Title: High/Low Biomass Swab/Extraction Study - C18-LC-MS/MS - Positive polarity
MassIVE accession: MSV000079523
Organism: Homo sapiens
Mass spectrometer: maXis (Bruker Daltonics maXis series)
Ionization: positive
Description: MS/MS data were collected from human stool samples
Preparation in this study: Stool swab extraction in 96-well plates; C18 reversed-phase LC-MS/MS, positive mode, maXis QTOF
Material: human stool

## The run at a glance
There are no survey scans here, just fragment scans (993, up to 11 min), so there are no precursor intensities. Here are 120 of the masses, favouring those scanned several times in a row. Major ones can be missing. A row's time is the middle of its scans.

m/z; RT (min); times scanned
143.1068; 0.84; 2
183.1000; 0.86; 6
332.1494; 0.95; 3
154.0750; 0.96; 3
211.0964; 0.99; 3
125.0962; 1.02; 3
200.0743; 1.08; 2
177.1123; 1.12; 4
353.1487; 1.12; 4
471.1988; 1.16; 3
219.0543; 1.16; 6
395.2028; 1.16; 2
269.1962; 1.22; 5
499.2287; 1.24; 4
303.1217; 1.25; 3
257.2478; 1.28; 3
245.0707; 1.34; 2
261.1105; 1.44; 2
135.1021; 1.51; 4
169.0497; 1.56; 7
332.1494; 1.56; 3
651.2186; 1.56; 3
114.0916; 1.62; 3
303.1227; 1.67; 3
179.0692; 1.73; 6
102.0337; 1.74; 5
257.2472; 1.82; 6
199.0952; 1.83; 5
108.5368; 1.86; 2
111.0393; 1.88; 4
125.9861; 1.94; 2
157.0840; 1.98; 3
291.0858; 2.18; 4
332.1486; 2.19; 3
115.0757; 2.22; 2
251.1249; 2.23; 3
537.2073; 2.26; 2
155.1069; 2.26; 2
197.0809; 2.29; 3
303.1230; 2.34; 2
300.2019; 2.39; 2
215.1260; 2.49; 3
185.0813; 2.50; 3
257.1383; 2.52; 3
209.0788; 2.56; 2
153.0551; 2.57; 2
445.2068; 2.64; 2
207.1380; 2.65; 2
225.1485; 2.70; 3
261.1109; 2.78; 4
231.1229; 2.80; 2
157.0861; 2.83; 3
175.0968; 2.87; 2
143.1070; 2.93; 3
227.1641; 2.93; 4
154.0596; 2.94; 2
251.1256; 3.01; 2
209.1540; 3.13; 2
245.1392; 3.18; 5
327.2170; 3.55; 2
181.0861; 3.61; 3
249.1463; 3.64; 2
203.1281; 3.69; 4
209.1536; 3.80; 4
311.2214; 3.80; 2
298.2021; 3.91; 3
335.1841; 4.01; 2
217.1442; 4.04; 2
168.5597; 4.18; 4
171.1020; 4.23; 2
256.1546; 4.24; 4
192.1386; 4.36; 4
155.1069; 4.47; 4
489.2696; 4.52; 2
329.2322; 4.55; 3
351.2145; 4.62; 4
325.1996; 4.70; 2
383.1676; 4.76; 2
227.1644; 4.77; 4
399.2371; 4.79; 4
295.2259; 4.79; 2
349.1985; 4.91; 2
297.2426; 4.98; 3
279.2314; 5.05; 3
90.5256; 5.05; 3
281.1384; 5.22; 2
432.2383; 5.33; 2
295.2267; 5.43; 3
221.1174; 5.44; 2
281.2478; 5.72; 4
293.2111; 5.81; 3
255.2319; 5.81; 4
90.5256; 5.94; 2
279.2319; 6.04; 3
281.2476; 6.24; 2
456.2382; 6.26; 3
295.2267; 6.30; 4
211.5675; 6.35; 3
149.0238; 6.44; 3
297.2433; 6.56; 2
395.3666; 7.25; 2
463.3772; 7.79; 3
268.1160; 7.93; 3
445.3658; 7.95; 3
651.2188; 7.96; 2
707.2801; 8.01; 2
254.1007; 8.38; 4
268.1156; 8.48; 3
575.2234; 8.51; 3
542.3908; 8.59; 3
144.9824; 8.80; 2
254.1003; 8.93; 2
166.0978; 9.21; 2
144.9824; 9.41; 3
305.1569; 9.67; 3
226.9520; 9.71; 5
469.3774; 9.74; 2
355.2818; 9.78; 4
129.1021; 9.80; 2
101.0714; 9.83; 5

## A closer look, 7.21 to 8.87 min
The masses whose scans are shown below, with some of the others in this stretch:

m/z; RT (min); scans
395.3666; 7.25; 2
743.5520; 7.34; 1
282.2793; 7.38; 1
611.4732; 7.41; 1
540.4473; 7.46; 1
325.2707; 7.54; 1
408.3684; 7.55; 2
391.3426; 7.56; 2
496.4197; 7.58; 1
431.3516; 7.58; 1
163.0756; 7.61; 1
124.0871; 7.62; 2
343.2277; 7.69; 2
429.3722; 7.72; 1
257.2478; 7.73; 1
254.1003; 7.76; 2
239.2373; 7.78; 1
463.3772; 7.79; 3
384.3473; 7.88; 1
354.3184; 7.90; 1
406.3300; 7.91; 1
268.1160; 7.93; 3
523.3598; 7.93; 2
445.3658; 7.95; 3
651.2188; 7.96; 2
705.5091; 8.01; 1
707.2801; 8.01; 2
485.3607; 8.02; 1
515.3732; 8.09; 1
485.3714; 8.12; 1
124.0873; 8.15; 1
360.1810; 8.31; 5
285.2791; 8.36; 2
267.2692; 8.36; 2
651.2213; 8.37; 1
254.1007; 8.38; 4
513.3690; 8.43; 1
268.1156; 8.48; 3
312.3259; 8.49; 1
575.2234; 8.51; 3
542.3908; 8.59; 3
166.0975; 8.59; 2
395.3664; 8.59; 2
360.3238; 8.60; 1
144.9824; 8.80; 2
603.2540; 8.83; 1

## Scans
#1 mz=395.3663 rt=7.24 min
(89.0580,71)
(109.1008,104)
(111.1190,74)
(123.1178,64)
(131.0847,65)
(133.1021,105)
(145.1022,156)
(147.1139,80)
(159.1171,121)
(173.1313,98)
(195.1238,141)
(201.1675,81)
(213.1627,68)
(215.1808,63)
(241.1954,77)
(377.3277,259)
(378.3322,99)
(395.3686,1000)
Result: Best ion formula, uncertain: C29H47+. A better scan would help confirm this.

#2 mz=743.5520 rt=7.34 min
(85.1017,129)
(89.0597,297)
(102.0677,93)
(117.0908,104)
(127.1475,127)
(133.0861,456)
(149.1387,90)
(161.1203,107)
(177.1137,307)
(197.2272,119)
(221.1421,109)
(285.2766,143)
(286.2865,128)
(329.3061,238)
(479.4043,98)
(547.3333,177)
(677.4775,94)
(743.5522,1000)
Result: Likely formula C38H78O13 ([M+H]+, ion C38H79O13+). (p = 0.74). Class: Organooxygen compounds.
Chance of each structure for C38H78O13 [M+H]+: 0.38 CCCCCCCCCCCCCCOCCOCCOCCOCCOCCOCCOCCOCCOCCOCCOCCOCCO; 0.06 CCCCCCCOCCOCCOCCOCCOCCOCCOCCOCCOCCOCCOCCOCCOCCCCCCC; 0.06 CCCCCCCCOCCOCCOCCOCCOCCOCCOCCOCCOCCOCCOCCOCCOCCCCCC; 0.04 CCCCCCCCCCCCCCCCOCCOCCOCCOCCOCC(O)COCC(O)COCCOCCOCCOCCO; 0.04 CCCCCCCCCCOCCOCCOCCOCCOCCOCCOCCOCCOCCOCCOCCOCCOCCCC; 0.42 other
Peak formulas, by exact mass: 85.1017 C6H13+; 89.0597 C4H9O2+; 117.0908 C6H13O2+; 127.1475 C9H19+; 133.0861 C6H13O3+; 177.1137 C8H17O4+; 197.2272 C14H29+; 285.2766 C18H37O2+; 329.3061 C20H41O3+; 547.3333 C24H51O13+; 743.5522 C38H79O13+ (precursor)

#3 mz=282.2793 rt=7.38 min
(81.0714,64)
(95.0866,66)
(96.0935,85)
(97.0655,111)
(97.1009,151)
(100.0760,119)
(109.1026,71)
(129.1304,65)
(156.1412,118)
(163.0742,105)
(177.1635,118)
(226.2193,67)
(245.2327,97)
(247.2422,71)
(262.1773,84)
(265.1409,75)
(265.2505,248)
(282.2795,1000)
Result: The ion is C18H36NO+.

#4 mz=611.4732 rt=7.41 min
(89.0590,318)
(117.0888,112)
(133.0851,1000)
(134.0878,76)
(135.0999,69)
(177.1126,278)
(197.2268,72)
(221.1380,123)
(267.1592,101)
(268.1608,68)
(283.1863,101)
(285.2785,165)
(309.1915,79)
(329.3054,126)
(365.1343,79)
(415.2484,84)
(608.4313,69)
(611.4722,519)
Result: Likely formula C32H66O10 ([M+H]+, ion C32H67O10+). (p = 0.74). Class: Organooxygen compounds.
Chance of each structure for C32H66O10 [M+H]+: 0.38 CCCCCCCCCCCCCCOCCOCCOCCOCCOCCOCCOCCOCCOCCO; 0.09 CC(C)(C)OCCCCCCCCCCCCOCCOCCOCCOCCOCCOCCOCCOCCO; 0.05 CCCCCCCCCCCCOCCCCOCCOCCOCCOCCOCCOCCOCCOCCO; 0.48 other
Peak formulas, by exact mass: 89.0590 C4H9O2+; 133.0851 C6H13O3+; 177.1126 C8H17O4+; 197.2268 C14H29+; 221.1380 C10H21O5+; 267.1592 C15H23O4+; 285.2785 C18H37O2+; 309.1915 C14H29O7+; 329.3054 C20H41O3+; 611.4722 C32H67O10+ (precursor)

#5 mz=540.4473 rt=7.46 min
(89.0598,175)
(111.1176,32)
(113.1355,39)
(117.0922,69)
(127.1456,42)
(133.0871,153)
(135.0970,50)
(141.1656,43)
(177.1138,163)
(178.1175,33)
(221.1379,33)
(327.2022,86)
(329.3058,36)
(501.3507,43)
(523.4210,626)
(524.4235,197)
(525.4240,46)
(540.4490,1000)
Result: Best ion formula, uncertain: C28H62NO8+. Another ion of the same compound would help confirm this. (p = 0.86).
Peak formulas, by exact mass: 111.1176 C8H15+; 117.0922 C6H13O2+; 327.2022 C14H31O8+; 523.4210 C28H59O8+; 540.4490 C28H62NO8+ (precursor)

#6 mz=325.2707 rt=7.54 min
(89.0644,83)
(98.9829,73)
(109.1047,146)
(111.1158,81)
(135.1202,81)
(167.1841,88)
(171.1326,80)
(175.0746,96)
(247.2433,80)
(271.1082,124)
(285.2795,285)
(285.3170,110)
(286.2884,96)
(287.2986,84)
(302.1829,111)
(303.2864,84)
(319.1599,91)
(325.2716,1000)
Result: Fragments with one fitting formula: 111.1158 C8H15+.

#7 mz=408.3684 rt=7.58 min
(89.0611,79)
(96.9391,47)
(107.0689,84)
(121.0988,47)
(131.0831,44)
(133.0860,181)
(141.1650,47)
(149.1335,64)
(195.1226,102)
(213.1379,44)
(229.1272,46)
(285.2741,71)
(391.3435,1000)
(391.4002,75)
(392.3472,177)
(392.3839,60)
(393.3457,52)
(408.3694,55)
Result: [M+NH4]+ of C22H46O5; a weak lead is 2-[2-[2-(2-tetradecoxyethoxy)ethoxy]ethoxy]ethanol, CCCCCCCCCCCCCCOCCOCCOCCOCCO or something close to it. A better scan would help confirm this. (p = 0.56).
Peak formulas, by exact mass: 107.0689 C4H11O3+; 141.1650 C10H21+; 149.1335 C11H17+; 195.1226 C8H19O5+; 391.3435 C22H47O5+; 408.3694 C22H50NO5+ (precursor)

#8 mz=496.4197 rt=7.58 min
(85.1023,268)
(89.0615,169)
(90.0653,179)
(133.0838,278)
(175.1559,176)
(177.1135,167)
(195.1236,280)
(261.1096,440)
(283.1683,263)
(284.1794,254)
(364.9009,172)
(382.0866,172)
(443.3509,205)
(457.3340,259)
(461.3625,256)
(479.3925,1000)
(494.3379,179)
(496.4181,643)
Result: Best ion formula, uncertain: C26H58NO7+. A better scan would help confirm this.

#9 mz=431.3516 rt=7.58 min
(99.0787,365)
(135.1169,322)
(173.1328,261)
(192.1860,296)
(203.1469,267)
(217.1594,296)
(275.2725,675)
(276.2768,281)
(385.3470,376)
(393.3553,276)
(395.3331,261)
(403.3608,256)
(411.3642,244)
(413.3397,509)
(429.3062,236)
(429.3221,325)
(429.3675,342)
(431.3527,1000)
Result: Best ion formula, uncertain: C28H47O3+.

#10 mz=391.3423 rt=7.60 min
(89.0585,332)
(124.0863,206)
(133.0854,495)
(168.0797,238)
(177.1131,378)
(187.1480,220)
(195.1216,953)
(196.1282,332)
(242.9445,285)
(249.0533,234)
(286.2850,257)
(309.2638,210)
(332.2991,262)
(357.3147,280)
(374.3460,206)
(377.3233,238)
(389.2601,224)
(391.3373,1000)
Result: Appears at about the same time as scan 7, and together they fit one molecule, C22H46O5, as [M+NH4]+ there and [M+H]+ here. Going by this scan only: Ranked ion formulas (unconfirmed): C22H47O5+ 0.28. Fragments with one fitting formula: 89.0585 C4H9O2+.

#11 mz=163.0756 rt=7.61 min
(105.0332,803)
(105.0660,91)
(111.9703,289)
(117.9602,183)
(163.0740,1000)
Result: Likely formula C10H10O2 ([M+H]+, ion C10H11O2+). (p = 0.83).
Chance of each structure for C10H10O2 [M+H]+: 0.26 [6-(2-methoxyethenyl)cyclohexa-2,4-dien-1-ylidene]methanone, COC=CC1C=CC=CC1=C=O; 0.20 Benzoylacetone, CC(=O)CC(=O)c1ccccc1; 0.06 Allyl benzoate, C=CCOC(=O)c1ccccc1; 0.48 other
Peak formulas, by exact mass: 105.0332 C7H5O+; 163.0740 C10H11O2+ (precursor)

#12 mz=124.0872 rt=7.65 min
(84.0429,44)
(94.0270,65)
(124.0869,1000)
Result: Best ion formula, uncertain: C6H10N3+. A better scan would help confirm this.

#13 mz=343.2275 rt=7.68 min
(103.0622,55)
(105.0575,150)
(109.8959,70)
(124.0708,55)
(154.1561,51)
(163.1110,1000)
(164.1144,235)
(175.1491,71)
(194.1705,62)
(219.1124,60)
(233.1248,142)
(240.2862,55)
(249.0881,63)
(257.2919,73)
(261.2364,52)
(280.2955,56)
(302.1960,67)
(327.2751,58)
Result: Best ion formula, uncertain: C22H31O3+. (p = 0.75).
Peak formulas, by exact mass: 163.1110 C11H15O+; 175.1491 C13H19+

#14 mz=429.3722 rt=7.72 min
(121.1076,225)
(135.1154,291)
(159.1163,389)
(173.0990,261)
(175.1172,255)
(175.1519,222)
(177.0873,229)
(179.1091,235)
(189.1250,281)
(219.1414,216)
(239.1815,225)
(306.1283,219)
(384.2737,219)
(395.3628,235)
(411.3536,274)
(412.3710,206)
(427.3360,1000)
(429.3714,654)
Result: Best ion formula, uncertain: C29H49O2+. A better scan would help confirm this. Some main peaks are unassigned, so the spectrum may be mixed.

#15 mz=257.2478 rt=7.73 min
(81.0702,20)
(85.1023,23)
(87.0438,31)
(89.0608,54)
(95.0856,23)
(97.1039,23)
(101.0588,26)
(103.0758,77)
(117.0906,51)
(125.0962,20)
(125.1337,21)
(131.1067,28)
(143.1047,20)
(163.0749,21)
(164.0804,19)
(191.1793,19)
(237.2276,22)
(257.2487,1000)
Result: Likely Palmitic acid, CCCCCCCCCCCCCCCC(=O)O or a close isomer (C16H32O2, [M+H]+). (p = 0.80). Class: Fatty Acyls.
Chance of each structure for C16H32O2 [M+H]+: 0.45 Palmitic acid, CCCCCCCCCCCCCCCC(=O)O; 0.08 Methyl pentadecanoate, CCCCCCCCCCCCCCC(=O)OC; 0.04 8,12-dimethyltetradecanoic acid, CCC(C)CCCC(C)CCCCCCC(=O)O; 0.43 other
Peak formulas, by exact mass: 81.0702 C6H9+; 85.1023 C6H13+; 87.0438 C4H7O2+; 95.0856 C7H11+; 101.0588 C5H9O2+; 103.0758 C5H11O2+; 117.0906 C6H13O2+; 125.0962 C8H13O+; 125.1337 C9H17+; 131.1067 C7H15O2+; 191.1793 C14H23+; 257.2487 C16H33O2+ (precursor)

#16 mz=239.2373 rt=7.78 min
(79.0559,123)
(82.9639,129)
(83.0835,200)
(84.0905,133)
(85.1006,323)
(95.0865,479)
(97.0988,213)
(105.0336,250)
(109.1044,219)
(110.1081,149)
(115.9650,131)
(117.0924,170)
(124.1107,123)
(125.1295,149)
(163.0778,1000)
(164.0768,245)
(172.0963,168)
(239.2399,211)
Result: Best ion formula, uncertain: C16H31O+. Some main peaks are unassigned, so the spectrum may be mixed.

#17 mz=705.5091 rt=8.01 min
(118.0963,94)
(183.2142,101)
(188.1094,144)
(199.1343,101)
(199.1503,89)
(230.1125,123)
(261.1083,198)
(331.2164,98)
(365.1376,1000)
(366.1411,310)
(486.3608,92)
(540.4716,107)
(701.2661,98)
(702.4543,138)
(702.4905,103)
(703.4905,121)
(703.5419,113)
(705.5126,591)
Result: Fragments with one fitting formula: 118.0963 C4H12N3O+.

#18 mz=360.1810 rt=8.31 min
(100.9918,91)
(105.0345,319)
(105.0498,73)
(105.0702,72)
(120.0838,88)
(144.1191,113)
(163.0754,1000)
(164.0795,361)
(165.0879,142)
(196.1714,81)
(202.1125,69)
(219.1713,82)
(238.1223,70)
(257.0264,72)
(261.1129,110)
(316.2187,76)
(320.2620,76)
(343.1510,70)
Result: The ion is C20H26NO5+. (p = 0.91).
Peak formulas, by exact mass: 105.0345 C7H5O+; 105.0702 C8H9+; 163.0754 C10H11O2+; 196.1714 C12H22NO+; 238.1223 C16H16NO+; 261.1129 C15H17O4+

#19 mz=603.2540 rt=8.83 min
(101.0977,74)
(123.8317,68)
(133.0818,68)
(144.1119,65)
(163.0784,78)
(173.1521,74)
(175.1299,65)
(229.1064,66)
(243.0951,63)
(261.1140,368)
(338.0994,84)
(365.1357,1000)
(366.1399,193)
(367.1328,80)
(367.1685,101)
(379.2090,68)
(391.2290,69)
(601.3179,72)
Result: Fragments with one fitting formula: 144.1119 C6H14N3O+, 101.0977 C6H13O+.

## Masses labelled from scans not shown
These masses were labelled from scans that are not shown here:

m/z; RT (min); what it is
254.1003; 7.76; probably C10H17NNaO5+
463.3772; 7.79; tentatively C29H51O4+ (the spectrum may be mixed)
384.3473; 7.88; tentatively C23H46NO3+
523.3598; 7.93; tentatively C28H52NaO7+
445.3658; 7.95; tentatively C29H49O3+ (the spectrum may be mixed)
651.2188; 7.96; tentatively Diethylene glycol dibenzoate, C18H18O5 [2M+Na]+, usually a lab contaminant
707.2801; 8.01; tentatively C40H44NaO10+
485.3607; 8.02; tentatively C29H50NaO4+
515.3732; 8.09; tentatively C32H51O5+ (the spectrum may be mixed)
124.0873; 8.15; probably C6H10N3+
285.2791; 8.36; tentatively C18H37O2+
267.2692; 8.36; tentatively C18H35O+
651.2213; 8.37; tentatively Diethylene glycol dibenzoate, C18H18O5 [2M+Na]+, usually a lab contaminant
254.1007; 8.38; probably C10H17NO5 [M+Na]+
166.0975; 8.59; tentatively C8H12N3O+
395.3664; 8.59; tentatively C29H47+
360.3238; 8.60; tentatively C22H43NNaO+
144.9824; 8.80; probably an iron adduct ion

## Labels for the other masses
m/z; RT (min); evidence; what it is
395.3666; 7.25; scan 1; tentatively C29H47+
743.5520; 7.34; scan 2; probably C38H78O13 [M+H]+
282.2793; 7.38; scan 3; probably C18H36NO+
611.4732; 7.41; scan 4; probably C32H66O10 [M+H]+
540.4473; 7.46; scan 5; tentatively C28H62NO8+
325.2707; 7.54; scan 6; not assigned
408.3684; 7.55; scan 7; tentatively 2-[2-[2-(2-tetradecoxyethoxy)ethoxy]ethoxy]ethanol or an isomer, C22H46O5 [M+NH4]+, usually a lab contaminant
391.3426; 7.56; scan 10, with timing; probably [M+H]+ of the molecule that gives 408.3684 (C22H46O5), usually a lab contaminant
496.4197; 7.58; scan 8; tentatively C26H58NO7+
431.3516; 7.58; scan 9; tentatively C28H47O3+
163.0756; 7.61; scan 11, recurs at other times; probably C10H10O2 [M+H]+ (perhaps background, or a peak's tail)
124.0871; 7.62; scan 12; tentatively C6H10N3+
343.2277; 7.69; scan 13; tentatively C22H31O3+
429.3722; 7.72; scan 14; tentatively C29H49O2+ (the spectrum may be mixed)
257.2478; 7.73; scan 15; likely Palmitic acid or an isomer, C16H32O2 [M+H]+
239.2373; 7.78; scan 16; tentatively C16H31O+ (the spectrum may be mixed)
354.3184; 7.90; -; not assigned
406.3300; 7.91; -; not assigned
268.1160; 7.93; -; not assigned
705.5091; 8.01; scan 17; not assigned
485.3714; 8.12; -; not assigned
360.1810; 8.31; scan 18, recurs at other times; C20H26NO5+ (perhaps background, or a peak's tail)
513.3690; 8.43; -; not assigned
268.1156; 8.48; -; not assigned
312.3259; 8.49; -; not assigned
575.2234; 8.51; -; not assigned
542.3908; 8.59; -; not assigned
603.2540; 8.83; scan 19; not assigned

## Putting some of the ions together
- At 7.55 min, 2 masses probably come from one molecule, tentatively 2-[2-[2-(2-tetradecoxyethoxy)ethoxy]ethoxy]ethanol or an isomer (C22H46O5), usually a lab contaminant: 408.3684 [M+NH4]+ and 391.3426 [M+H]+.